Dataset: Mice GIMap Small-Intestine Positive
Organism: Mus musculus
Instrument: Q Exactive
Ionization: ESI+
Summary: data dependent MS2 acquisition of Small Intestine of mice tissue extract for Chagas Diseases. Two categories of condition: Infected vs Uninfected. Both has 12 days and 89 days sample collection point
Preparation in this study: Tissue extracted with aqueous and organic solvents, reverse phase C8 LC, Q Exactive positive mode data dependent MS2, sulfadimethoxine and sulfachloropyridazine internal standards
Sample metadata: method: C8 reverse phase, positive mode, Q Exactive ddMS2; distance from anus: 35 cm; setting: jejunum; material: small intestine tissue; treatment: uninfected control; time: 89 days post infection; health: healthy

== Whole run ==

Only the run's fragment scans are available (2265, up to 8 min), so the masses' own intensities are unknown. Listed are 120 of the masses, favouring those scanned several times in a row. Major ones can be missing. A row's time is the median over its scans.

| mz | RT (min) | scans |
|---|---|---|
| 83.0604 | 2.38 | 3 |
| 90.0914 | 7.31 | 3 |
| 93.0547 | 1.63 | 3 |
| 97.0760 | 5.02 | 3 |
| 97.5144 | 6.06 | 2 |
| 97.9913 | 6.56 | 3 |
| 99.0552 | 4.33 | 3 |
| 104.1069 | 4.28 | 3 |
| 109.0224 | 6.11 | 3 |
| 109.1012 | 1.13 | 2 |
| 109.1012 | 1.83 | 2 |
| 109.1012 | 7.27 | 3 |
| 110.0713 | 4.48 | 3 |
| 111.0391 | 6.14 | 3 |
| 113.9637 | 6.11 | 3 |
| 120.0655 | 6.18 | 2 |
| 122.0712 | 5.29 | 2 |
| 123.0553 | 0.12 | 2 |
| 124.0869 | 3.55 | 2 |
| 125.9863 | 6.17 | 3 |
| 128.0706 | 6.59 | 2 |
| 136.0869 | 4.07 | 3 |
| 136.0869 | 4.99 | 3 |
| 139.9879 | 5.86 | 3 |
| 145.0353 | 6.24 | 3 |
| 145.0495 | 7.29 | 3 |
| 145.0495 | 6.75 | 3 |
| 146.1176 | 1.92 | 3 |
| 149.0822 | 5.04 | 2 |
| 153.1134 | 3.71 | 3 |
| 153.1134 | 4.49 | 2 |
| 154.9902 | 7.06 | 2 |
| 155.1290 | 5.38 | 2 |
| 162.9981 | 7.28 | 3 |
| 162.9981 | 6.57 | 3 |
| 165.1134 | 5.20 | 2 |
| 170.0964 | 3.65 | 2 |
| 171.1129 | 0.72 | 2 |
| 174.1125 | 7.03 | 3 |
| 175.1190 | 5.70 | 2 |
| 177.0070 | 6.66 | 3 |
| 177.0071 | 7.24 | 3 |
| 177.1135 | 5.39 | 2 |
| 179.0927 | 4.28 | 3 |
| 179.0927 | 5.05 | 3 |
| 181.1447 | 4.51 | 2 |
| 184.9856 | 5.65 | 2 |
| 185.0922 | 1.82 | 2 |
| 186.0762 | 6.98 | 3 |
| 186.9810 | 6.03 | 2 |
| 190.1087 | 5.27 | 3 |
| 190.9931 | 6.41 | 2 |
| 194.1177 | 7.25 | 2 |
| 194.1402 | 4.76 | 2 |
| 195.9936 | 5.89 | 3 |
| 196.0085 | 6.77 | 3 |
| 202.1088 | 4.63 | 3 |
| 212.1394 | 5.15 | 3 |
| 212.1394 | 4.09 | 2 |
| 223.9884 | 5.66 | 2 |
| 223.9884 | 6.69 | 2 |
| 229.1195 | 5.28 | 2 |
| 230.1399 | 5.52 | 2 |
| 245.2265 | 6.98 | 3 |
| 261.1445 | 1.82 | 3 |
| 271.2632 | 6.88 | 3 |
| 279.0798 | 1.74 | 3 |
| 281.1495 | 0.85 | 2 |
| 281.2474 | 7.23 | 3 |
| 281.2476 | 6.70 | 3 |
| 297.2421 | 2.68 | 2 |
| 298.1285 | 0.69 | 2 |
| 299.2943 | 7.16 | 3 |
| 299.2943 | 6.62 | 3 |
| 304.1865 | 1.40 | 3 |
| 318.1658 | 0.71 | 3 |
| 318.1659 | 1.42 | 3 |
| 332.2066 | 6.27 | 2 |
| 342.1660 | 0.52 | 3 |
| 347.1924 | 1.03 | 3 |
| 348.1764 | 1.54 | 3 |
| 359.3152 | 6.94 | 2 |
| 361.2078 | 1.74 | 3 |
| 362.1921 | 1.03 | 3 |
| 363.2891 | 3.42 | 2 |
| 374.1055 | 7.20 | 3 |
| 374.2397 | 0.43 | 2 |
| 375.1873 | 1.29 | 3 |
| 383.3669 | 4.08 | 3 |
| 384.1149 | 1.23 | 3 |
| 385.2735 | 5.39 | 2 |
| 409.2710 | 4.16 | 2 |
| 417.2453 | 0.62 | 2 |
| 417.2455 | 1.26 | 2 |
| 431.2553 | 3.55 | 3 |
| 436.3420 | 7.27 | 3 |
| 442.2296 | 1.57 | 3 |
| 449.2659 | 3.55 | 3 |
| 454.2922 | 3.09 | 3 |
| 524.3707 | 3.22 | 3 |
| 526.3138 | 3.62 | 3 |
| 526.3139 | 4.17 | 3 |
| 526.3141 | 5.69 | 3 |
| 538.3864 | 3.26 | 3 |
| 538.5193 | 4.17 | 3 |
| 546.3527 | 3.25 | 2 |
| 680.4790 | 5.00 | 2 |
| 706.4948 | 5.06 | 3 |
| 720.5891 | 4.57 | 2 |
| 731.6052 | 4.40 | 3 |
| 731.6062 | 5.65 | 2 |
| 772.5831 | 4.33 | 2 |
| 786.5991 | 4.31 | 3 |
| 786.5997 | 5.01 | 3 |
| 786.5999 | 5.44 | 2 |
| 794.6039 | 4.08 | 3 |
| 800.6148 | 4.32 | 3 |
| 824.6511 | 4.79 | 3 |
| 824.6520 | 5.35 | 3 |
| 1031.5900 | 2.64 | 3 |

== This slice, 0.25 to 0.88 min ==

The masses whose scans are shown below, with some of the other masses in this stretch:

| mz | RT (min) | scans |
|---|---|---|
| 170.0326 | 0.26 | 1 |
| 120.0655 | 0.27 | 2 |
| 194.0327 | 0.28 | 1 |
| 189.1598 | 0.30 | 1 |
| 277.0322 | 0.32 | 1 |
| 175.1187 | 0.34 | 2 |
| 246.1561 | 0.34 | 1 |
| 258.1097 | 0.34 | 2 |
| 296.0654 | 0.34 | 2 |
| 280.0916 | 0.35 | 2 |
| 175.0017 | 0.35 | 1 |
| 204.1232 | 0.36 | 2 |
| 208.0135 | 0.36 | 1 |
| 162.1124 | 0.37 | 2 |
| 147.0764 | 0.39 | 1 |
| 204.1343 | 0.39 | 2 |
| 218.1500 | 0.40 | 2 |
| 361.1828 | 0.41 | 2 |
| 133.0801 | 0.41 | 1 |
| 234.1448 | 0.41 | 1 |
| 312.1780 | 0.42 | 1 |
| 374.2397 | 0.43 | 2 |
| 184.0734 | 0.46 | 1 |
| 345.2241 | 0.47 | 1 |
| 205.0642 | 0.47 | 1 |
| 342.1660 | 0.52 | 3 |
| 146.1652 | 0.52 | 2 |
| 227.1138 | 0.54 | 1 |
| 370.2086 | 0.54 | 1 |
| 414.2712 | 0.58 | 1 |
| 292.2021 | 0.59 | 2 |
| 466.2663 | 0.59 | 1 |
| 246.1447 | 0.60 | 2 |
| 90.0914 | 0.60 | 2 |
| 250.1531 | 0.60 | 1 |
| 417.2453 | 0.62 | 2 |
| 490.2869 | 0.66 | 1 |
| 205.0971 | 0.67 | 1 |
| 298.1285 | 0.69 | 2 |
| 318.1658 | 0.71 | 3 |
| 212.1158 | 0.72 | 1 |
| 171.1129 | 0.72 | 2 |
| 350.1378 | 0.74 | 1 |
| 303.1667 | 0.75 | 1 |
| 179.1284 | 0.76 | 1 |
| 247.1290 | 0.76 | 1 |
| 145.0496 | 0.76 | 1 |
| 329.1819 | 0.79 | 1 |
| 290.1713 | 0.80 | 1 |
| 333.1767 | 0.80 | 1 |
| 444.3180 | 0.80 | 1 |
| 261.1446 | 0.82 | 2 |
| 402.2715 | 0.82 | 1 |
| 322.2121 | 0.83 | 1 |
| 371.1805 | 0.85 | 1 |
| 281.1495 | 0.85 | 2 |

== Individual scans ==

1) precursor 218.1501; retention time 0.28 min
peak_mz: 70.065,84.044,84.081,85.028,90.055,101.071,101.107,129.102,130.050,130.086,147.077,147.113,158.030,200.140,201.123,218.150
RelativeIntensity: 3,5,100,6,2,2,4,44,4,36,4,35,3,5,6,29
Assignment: Level 3: related to the [M+H]+ ion of C4:0 N-Acyl Lysine, CCCC(=O)NCCCCC(N)C(=O)O, with +N -CH (+0.9952 Da). So [M+H]+ of C9H19N3O3. Treat the relationship as a lead only.
Peak assignments: 218.150 C9H20N3O3+ precursor | 201.123 C9H17N2O3+ (loss of NH3) | 200.140 C9H18N3O2+ (loss of H2O) | 147.113 C6H15N2O2+ (loss of C3H5NO) | 130.086 C6H12NO2+ (loss of C3H8N2O) | 129.102 C6H13N2O+ (loss of C3H7NO2) | 101.107 C5H13N2+ | 101.071 C4H9N2O+ | 84.081 C5H10N+

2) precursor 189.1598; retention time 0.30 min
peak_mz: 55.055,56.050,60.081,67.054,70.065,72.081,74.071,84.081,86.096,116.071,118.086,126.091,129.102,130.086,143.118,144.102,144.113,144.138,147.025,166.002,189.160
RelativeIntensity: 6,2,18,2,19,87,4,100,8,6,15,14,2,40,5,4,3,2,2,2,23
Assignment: Ion formula C9H21N2O2+; adduct and structure open. Likely class: Carboxylic acids and derivatives.
Peak assignments: 189.160 C9H21N2O2+ precursor | 143.118 C7H15N2O+ (loss of C2H6O) | 130.086 C6H12NO2+ (loss of C3H9N) | 126.091 C7H12NO+ | 118.086 C5H12NO2+ (loss of C4H9N) | 116.071 C5H10NO2+ (loss of C4H11N) | 86.096 C5H12N+ | 84.081 C5H10N+ | 72.081 C4H10N+ | 70.065 C4H8N+ | 60.081 C3H10N+ | 55.055 C4H7+

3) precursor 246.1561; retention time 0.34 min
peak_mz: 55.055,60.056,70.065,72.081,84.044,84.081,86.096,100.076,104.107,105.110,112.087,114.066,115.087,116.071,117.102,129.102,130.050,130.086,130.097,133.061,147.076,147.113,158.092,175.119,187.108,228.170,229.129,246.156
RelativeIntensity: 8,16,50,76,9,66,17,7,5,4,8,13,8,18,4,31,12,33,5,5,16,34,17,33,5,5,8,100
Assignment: Ion C9H20N5O3+, likely [M+H]+ of C9H19N5O3; structure open. Likely class: Carboxylic acids and derivatives.
Structure candidates for C9H19N5O3 [M+H]+, most likely first: 0.22 alanylarginine, CC(N)C(=O)NC(CCCN=C(N)N)C(=O)O | 0.13 Arginylalanine, CC(NC(=O)C(N)CCCNC(=N)N)C(=O)O | 0.65 not listed
Peak assignments: 246.156 C9H20N5O3+ precursor | 229.129 C9H17N4O3+ (loss of NH3) | 187.108 C8H15N2O3+ (loss of CH5N3) | 175.119 C6H15N4O2+ (loss of C3H5NO) | 158.092 C6H12N3O2+ (loss of C3H8N2O) | 147.113 C6H15N2O2+ (loss of C3H5N3O) | 147.076 C5H11N2O3+ (loss of C4H9N3) | 133.061 C4H9N2O3+ | 130.097 C5H12N3O+ | 130.086 C6H12NO2+ | 130.050 C5H8NO3+ | 129.102 C6H13N2O+ | 117.102 C5H13N2O+ | 116.071 C5H10NO2+ | 115.087 C5H11N2O+ | 114.066 C4H8N3O+ | 112.087 C5H10N3+ | 104.107 C5H14NO+ | 100.076 C5H10NO+ | 86.096 C5H12N+ | 84.081 C5H10N+ | 84.044 C4H6NO+ | 72.081 C4H10N+ | 70.065 C4H8N+ | 55.055 C4H7+

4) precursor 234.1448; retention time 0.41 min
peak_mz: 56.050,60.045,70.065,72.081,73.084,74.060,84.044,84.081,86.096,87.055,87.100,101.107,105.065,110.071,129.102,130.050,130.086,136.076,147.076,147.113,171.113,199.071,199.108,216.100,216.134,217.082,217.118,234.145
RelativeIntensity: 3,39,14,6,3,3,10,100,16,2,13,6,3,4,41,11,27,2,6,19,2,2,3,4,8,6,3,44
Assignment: [M+H]+ of C9H19N3O4; probably Seryl-lysine, NCCCCC(NC(=O)C(N)CO)C(=O)O or a near isomer.
Peak assignments: 234.145 C9H20N3O4+ precursor | 216.134 C9H18N3O3+ (loss of H2O) | 147.113 C6H15N2O2+ (loss of C3H5NO2) | 147.076 C5H11N2O3+ (loss of C4H9NO) | 130.086 C6H12NO2+ | 130.050 C5H8NO3+ | 129.102 C6H13N2O+ | 101.107 C5H13N2+ | 86.096 C5H12N+ | 84.081 C5H10N+ | 84.044 C4H6NO+ | 72.081 C4H10N+ | 70.065 C4H8N+ | 60.045 C2H6NO+

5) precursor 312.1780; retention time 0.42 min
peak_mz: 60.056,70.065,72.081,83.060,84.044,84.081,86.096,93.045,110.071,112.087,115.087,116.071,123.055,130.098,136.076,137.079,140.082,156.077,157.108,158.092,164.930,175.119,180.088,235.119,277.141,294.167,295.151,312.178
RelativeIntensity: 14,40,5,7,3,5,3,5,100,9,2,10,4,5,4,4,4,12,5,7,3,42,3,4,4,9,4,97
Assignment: Ion C12H22N7O3+, likely [M+H]+ of C12H21N7O3; structure open. Likely class: Carboxylic acids and derivatives.
Peak assignments: 312.178 C12H22N7O3+ precursor | 294.167 C12H20N7O2+ (loss of H2O) | 175.119 C6H15N4O2+ | 158.092 C6H12N3O2+ | 157.108 C6H13N4O+ | 156.077 C6H10N3O2+ | 130.098 C5H12N3O+ | 116.071 C5H10NO2+ | 112.087 C5H10N3+ | 110.071 C5H8N3+ | 93.045 C5H5N2+ | 84.081 C5H10N+ | 83.060 C4H7N2+ | 72.081 C4H10N+ | 70.065 C4H8N+

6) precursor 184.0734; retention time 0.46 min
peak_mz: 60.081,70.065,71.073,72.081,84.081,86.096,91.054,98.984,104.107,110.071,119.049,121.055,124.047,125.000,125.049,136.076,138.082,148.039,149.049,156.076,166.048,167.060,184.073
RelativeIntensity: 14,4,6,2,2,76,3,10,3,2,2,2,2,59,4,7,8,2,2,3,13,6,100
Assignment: C5H14NO4P, [M+H]+: Phosphocholine or an isomer (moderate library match). C[N+](C)(C)CCOP(=O)([O-])O. (Organic nitrogen compounds > Organonitrogen compounds).
Peak assignments: 184.073 C5H15NO4P+ precursor | 125.000 C2H6O4P+ (loss of C3H9N) | 104.107 C5H14NO+ (loss of HPO3) | 98.984 H4O4P+ (loss of C5H11N) | 86.096 C5H12N+ (loss of H3PO4) | 72.081 C4H10N+ | 60.081 C3H10N+

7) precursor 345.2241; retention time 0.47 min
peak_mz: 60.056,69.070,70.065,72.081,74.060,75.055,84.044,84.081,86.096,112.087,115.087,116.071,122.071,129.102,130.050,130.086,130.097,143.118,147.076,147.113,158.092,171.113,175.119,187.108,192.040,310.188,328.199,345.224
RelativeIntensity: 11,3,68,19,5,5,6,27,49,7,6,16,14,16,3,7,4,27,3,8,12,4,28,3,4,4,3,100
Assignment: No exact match. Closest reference: leucylisoleucylarginine, CCC(C)C(NC(=O)C(N)CC(C)C)C(=O)NC(CCCN=C(N)N)C(=O)O ([M+H]+ 401.2871), shifted by -56.0626 (-C4H8). That gives C14H28N6O4 ([M+H]+). The formula is firmer than the structure.
Peak assignments: 345.224 C14H29N6O4+ precursor | 328.199 C14H26N5O4+ (loss of NH3) | 310.188 C14H24N5O3+ (loss of H2O + NH3) | 187.108 C8H15N2O3+ | 175.119 C6H15N4O2+ | 171.113 C8H15N2O2+ | 158.092 C6H12N3O2+ | 147.113 C6H15N2O2+ | 143.118 C7H15N2O+ | 130.097 C5H12N3O+ | 130.086 C6H12NO2+ | 130.050 C5H8NO3+ | 129.102 C6H13N2O+ | 116.071 C5H10NO2+ | 115.087 C5H11N2O+ | 112.087 C5H10N3+ | 86.096 C5H12N+ | 84.081 C5H10N+ | 84.044 C4H6NO+ | 74.060 C3H8NO+ | 72.081 C4H10N+ | 70.065 C4H8N+ | 69.070 C5H9+

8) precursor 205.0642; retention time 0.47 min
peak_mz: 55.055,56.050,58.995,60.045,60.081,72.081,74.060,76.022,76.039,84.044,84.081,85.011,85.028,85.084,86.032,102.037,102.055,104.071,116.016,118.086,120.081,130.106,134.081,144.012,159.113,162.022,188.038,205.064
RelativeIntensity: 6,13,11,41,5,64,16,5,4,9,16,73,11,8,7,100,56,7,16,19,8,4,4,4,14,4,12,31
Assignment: Ion formula C7H13N2O3S+; adduct and structure open.
Structure candidates for C7H12N2O3S [M+H]+, most likely first: 0.08 2-[(2-methyl-1,3-thiazolidine-4-carbonyl)amino]acetic acid, CC1NC(C(=O)NCC(=O)O)CS1 | 0.04 C=CSCC(N)C(=O)NCC(=O)O (in silico) | 0.88 not listed
Peak assignments: 205.064 C7H13N2O3S+ precursor | 188.038 C7H10NO3S+ (loss of NH3) | 118.086 C5H12NO2+ (loss of C2HNOS) | 116.016 C4H6NOS+ (loss of C3H7NO2) | 104.071 C4H10NO2+ | 102.055 C4H8NO2+ | 102.037 C4H8NS+ | 85.028 C4H5O2+ | 85.011 C4H5S+ | 84.081 C5H10N+ | 84.044 C4H6NO+ | 76.022 C2H6NS+ | 74.060 C3H8NO+ | 72.081 C4H10N+ | 60.081 C3H10N+ | 60.045 C2H6NO+ | 58.995 C2H3S+ | 56.050 C3H6N+ | 55.055 C4H7+

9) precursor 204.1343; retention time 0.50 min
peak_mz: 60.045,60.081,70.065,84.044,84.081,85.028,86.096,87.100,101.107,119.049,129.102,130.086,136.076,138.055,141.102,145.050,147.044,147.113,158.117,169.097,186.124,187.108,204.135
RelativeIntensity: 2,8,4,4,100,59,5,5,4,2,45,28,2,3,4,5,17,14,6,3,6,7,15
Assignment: Ion formula C8H18N3O3+; adduct and structure open. Likely class: Carboxylic acids and derivatives.
Peak assignments: 204.135 C8H18N3O3+ precursor | 187.108 C8H15N2O3+ (loss of NH3) | 186.124 C8H16N3O2+ (loss of H2O) | 147.113 C6H15N2O2+ (loss of C2H3NO) | 141.102 C7H13N2O+ (loss of CH5NO2) | 130.086 C6H12NO2+ (loss of C2H6N2O) | 129.102 C6H13N2O+ (loss of C2H5NO2) | 101.107 C5H13N2+ | 86.096 C5H12N+ | 85.028 C4H5O2+ | 84.081 C5H10N+ | 60.081 C3H10N+

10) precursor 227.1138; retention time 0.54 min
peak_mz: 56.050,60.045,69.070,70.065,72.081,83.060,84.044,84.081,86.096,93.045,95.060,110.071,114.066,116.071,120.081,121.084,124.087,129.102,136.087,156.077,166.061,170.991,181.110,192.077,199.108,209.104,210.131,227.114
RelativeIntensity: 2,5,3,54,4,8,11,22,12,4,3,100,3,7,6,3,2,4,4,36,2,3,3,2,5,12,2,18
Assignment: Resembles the [M+H]+ spectrum of histidyl-dl-valine (CC(C)C(NC(=O)C(N)Cc1c[nH]cn1)C(=O)O, m/z 255.1452); the precursor differs by -C2H4. Formula C9H14N4O3, [M+H]+. The link is tentative.
Peak assignments: 227.114 C9H15N4O3+ precursor | 166.061 C7H8N3O2+ (loss of C2H7NO) | 156.077 C6H10N3O2+ (loss of C3H5NO) | 136.087 C7H10N3+ (loss of C2H5NO3) | 129.102 C6H13N2O+ (loss of C3H2N2O2) | 116.071 C5H10NO2+ | 110.071 C5H8N3+ | 95.060 C5H7N2+ | 93.045 C5H5N2+ | 86.096 C5H12N+ | 84.081 C5H10N+ | 84.044 C4H6NO+ | 83.060 C4H7N2+ | 72.081 C4H10N+ | 70.065 C4H8N+ | 69.070 C5H9+ | 60.045 C2H6NO+ | 56.050 C3H6N+

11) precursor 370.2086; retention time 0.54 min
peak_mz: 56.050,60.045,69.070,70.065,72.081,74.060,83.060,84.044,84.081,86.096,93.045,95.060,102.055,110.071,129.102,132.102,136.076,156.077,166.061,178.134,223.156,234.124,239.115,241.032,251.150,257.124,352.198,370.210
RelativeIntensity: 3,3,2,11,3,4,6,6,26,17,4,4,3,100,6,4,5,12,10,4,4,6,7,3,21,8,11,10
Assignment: Ion C16H28N5O5+, likely [M+H]+ of C16H27N5O5; structure open.
Peak assignments: 370.210 C16H28N5O5+ precursor | 352.198 C16H26N5O4+ (loss of H2O) | 257.124 C10H17N4O4+ | 251.150 C12H19N4O2+ | 239.115 C10H15N4O3+ | 234.124 C12H16N3O2+ | 166.061 C7H8N3O2+ | 156.077 C6H10N3O2+ | 136.076 C8H10NO+ | 132.102 C6H14NO2+ | 129.102 C6H13N2O+ | 110.071 C5H8N3+ | 86.096 C5H12N+ | 84.081 C5H10N+ | 84.044 C4H6NO+ | 83.060 C4H7N2+ | 70.065 C4H8N+

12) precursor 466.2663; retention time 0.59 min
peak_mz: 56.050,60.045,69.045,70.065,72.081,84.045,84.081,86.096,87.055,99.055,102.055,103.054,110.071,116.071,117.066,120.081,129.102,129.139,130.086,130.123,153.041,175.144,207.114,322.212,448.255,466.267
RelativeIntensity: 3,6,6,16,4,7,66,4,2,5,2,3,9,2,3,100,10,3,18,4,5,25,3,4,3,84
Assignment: Ion C22H36N5O6+, likely [M+H]+ of C22H35N5O6; structure open.
Structure candidates for C22H35N5O6 [M+H]+, most likely first: 0.22 CN(C)CCCCC(NC(=O)C(Cc1ccccc1)NC(=O)C(CO)NC(=O)CN)C(=O)O (in silico) | 0.78 not listed
Peak assignments: 466.267 C22H36N5O6+ precursor | 175.144 C8H19N2O2+ | 153.041 C5H5N4O2+ | 130.086 C6H12NO2+ | 129.102 C6H13N2O+ | 120.081 C8H10N+ | 110.071 C5H8N3+ | 99.055 C4H7N2O+ | 84.081 C5H10N+ | 84.045 C4H6NO+ | 72.081 C4H10N+ | 70.065 C4H8N+ | 69.045 C3H5N2+ | 60.045 C2H6NO+

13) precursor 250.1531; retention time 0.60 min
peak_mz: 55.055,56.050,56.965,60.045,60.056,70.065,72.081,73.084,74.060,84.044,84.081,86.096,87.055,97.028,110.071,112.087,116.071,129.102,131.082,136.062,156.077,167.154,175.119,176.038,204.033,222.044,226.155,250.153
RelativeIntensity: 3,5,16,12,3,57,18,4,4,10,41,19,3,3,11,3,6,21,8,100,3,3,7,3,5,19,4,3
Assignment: Fragments with one fitting formula: 131.082 C5H11N2O2+, 129.102 C6H13N2O+, 116.071 C5H10NO2+, 110.071 C5H8N3+, 86.096 C5H12N+, 84.081 C5H10N+, 84.044 C4H6NO+, 72.081 C4H10N+, 70.065 C4H8N+, 60.045 C2H6NO+. Commonly read as 86.096 (leucine or isoleucine immonium), 84.081 (lysine or pipecolate immonium), 70.065 (proline immonium), though other structures fit.

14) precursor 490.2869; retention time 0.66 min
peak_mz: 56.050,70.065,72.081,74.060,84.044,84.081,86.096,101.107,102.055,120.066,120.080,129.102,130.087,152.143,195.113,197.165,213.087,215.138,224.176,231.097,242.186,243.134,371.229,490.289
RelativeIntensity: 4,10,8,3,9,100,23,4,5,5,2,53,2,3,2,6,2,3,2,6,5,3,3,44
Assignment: Ion C21H40N5O8+, likely [M+H]+ of C21H39N5O8; structure open.
Peak assignments: 490.289 C21H40N5O8+ precursor | 242.186 C12H24N3O2+ | 231.097 C9H15N2O5+ | 197.165 C11H21N2O+ | 129.102 C6H13N2O+ | 120.066 C4H10NO3+ | 102.055 C4H8NO2+ | 101.107 C5H13N2+ | 86.096 C5H12N+ | 84.081 C5H10N+ | 84.044 C4H6NO+ | 72.081 C4H10N+ | 70.065 C4H8N+ | 56.050 C3H6N+

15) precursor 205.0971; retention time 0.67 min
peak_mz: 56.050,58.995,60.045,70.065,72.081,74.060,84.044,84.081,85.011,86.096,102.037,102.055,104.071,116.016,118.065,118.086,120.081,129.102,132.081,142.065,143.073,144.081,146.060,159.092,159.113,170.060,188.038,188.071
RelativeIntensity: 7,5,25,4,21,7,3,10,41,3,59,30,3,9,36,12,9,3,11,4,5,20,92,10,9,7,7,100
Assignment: Ion formula C11H13N2O2+; adduct and structure open. May be an in-source fragment.
Peak assignments: 188.071 C11H10NO2+ (loss of NH3) | 170.060 C11H8NO+ (loss of H2O + NH3) | 159.092 C10H11N2+ (loss of CH2O2) | 146.060 C9H8NO+ (loss of C2H5NO) | 144.081 C10H10N+ (loss of CH3NO2) | 142.065 C10H8N+ (loss of CH5NO2) | 132.081 C9H10N+ (loss of C2H3NO2) | 120.081 C8H10N+ (loss of C3H3NO2) | 118.065 C8H8N+ (loss of C3H5NO2) | 102.055 C4H8NO2+ | 84.081 C5H10N+ | 74.060 C3H8NO+ | 60.045 C2H6NO+ | 56.050 C3H6N+

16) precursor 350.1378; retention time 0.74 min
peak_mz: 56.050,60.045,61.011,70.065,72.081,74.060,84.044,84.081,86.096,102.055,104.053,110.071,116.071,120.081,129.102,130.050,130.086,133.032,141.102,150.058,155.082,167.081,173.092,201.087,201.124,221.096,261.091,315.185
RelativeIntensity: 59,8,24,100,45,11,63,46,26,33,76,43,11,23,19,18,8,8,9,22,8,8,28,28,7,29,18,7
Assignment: Ion C13H24N3O6S+, likely [M+H]+ of C13H23N3O6S; structure open.
Peak assignments: 261.091 C10H17N2O4S+ (loss of C3H7NO2) | 221.096 C8H17N2O3S+ | 201.124 C9H17N2O3+ | 201.087 C8H13N2O4+ | 173.092 C7H13N2O3+ | 167.081 C8H11N2O2+ | 155.082 C7H11N2O2+ | 150.058 C5H12NO2S+ | 141.102 C7H13N2O+ | 133.032 C5H9O2S+ | 130.086 C6H12NO2+ | 130.050 C5H8NO3+ | 129.102 C6H13N2O+ | 120.081 C8H10N+ | 116.071 C5H10NO2+ | 110.071 C5H8N3+ | 104.053 C4H10NS+ | 102.055 C4H8NO2+ | 86.096 C5H12N+ | 84.081 C5H10N+ | 84.044 C4H6NO+ | 74.060 C3H8NO+ | 72.081 C4H10N+ | 70.065 C4H8N+ | 61.011 C2H5S+ | 60.045 C2H6NO+ | 56.050 C3H6N+

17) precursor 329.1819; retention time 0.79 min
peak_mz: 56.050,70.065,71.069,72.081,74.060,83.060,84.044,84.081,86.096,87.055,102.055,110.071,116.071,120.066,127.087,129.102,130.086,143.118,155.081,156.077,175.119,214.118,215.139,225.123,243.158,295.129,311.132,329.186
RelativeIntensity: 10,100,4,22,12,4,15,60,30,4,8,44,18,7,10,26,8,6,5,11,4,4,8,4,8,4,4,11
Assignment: Best ion formula, uncertain: C14H25N4O5+.
Peak assignments: 329.186 C14H25N4O5+ precursor | 215.139 C10H19N2O3+ | 214.118 C9H16N3O3+ | 156.077 C6H10N3O2+ | 155.081 C7H11N2O2+ | 143.118 C7H15N2O+ | 130.086 C6H12NO2+ | 129.102 C6H13N2O+ | 127.087 C6H11N2O+ | 120.066 C4H10NO3+ | 116.071 C5H10NO2+ | 110.071 C5H8N3+ | 102.055 C4H8NO2+ | 87.055 C3H7N2O+ | 86.096 C5H12N+ | 84.081 C5H10N+ | 84.044 C4H6NO+ | 74.060 C3H8NO+ | 72.081 C4H10N+ | 70.065 C4H8N+ | 56.050 C3H6N+

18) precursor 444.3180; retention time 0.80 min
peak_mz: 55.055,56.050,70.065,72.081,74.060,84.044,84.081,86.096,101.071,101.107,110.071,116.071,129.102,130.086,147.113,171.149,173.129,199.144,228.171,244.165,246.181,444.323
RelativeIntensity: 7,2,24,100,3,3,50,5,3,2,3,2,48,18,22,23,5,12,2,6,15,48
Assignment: Ion C21H42N5O5+, likely [M+H]+ of C21H41N5O5; structure open. Likely class: Polypeptides.
Structure candidates for C21H41N5O5 [M+H]+, most likely first: 0.16 CC(C)C(N)C(=O)NC(C(=O)NC(C(=O)NC(CCCCN)C(=O)O)C(C)C)C(C)C (in silico) | 0.84 not listed
Peak assignments: 444.323 C21H42N5O5+ precursor | 246.181 C11H24N3O3+ | 244.165 C11H22N3O3+ | 199.144 C10H19N2O2+ | 173.129 C8H17N2O2+ | 171.149 C9H19N2O+ | 147.113 C6H15N2O2+ | 130.086 C6H12NO2+ | 129.102 C6H13N2O+ | 86.096 C5H12N+ | 84.081 C5H10N+ | 72.081 C4H10N+ | 70.065 C4H8N+ | 55.055 C4H7+

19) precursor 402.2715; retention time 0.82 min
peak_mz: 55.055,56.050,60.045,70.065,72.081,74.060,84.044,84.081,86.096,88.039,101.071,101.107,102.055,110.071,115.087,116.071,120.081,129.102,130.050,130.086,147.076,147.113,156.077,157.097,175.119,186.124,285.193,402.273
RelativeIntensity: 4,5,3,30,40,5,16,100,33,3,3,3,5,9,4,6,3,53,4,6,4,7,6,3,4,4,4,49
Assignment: Ion C18H36N5O5+, likely [M+H]+ of C18H35N5O5; structure open.
Peak assignments: 402.273 C18H36N5O5+ precursor | 175.119 C6H15N4O2+ | 156.077 C6H10N3O2+ | 147.113 C6H15N2O2+ | 130.086 C6H12NO2+ | 130.050 C5H8NO3+ | 129.102 C6H13N2O+ | 116.071 C5H10NO2+ | 115.087 C5H11N2O+ | 110.071 C5H8N3+ | 102.055 C4H8NO2+ | 86.096 C5H12N+ | 84.081 C5H10N+ | 84.044 C4H6NO+ | 74.060 C3H8NO+ | 72.081 C4H10N+ | 70.065 C4H8N+ | 56.050 C3H6N+

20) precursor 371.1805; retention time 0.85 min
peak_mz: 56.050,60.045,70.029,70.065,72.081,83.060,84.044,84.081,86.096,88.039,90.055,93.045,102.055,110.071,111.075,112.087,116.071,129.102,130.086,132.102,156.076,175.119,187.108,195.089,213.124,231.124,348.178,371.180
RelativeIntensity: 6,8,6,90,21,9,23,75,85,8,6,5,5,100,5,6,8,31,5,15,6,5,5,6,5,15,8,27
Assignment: Fragments with one fitting formula: 156.076 C6H10N3O2+, 132.102 C6H14NO2+, 130.086 C6H12NO2+, 129.102 C6H13N2O+, 116.071 C5H10NO2+, 112.087 C5H10N3+, 110.071 C5H8N3+, 102.055 C4H8NO2+, 93.045 C5H5N2+, 90.055 C3H8NO2+, 88.039 C3H6NO2+, 86.096 C5H12N+, 84.081 C5H10N+, 84.044 C4H6NO+, 83.060 C4H7N2+, 72.081 C4H10N+, 70.065 C4H8N+, 70.029 C3H4NO+, 60.045 C2H6NO+, 56.050 C3H6N+. Commonly read as 110.071 (histidine immonium), 86.096 (leucine or isoleucine immonium), 84.081 (lysine or pipecolate immonium), though other structures fit.

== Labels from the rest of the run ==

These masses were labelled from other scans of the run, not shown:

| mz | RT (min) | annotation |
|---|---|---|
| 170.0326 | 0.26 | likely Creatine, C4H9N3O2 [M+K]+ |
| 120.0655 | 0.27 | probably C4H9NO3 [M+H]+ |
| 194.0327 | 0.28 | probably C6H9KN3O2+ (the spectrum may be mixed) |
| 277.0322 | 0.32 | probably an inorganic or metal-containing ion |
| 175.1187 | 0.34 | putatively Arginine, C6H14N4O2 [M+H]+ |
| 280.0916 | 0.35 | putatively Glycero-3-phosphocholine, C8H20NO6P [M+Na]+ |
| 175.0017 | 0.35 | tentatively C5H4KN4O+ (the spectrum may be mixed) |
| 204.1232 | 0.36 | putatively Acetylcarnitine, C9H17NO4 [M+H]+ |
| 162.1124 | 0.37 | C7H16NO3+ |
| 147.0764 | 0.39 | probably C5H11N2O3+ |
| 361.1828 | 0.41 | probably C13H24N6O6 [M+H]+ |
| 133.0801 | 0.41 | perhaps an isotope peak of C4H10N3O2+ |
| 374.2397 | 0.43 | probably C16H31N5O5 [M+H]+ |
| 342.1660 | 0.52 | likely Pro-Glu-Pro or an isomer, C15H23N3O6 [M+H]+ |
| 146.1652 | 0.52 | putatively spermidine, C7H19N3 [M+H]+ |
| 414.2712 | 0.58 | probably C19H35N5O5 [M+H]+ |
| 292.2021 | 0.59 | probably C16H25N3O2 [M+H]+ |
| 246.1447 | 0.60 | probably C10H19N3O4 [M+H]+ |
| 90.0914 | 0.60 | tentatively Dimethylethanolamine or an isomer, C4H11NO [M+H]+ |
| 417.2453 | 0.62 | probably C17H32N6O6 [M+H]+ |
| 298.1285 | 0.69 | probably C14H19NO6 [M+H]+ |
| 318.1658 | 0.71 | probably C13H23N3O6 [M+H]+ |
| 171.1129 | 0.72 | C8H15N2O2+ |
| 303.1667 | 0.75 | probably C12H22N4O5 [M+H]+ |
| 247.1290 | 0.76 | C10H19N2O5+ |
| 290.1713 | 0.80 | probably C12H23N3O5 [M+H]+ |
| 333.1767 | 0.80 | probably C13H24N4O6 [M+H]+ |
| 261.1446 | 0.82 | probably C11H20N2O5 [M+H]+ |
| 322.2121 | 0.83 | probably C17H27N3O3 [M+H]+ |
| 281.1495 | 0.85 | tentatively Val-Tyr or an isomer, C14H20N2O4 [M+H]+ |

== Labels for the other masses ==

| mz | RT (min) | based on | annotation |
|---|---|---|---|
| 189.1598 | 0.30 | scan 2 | C9H21N2O2+ |
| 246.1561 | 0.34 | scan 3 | probably C9H19N5O3 [M+H]+ |
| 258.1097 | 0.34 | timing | probably [M+H]+ of the molecule that gives 280.0916 (putatively Glycero-3-phosphocholine) |
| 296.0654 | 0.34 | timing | probably [M+K]+ of the molecule that gives 280.0916 (putatively Glycero-3-phosphocholine) |
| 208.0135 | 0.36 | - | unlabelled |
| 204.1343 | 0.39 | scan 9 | C8H18N3O3+ |
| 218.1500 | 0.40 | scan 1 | probably C9H19N3O3 [M+H]+ |
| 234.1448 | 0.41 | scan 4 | likely Seryl-lysine or an isomer, C9H19N3O4 [M+H]+ |
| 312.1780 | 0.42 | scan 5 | probably C12H21N7O3 [M+H]+ |
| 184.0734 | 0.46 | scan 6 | tentatively Phosphocholine or an isomer, C5H14NO4P [M+H]+ |
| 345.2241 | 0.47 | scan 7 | probably C14H28N6O4 [M+H]+ |
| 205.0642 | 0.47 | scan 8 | C7H13N2O3S+ |
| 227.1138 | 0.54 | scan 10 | probably C9H14N4O3 [M+H]+ |
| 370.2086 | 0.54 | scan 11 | probably C16H27N5O5 [M+H]+ |
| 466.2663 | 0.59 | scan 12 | probably C22H35N5O6 [M+H]+ |
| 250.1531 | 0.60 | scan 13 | unlabelled |
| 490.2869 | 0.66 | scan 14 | probably C21H39N5O8 [M+H]+ |
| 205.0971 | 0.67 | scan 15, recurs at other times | C11H13N2O2+ (perhaps background, or a peak's tail) |
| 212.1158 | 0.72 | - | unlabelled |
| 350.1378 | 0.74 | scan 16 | probably C13H23N3O6S [M+H]+ |
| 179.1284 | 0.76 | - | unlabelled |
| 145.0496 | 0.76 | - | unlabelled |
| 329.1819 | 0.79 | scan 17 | tentatively C14H25N4O5+ |
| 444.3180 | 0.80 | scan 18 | probably C21H41N5O5 [M+H]+ |
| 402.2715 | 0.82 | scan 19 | probably C18H35N5O5 [M+H]+ |
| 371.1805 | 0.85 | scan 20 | unlabelled |

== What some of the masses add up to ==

- At 0.35 min, 3 masses probably come from one molecule, putatively Glycero-3-phosphocholine (C8H20NO6P): 280.0916 [M+Na]+, 258.1097 [M+H]+ and 296.0654 [M+K]+.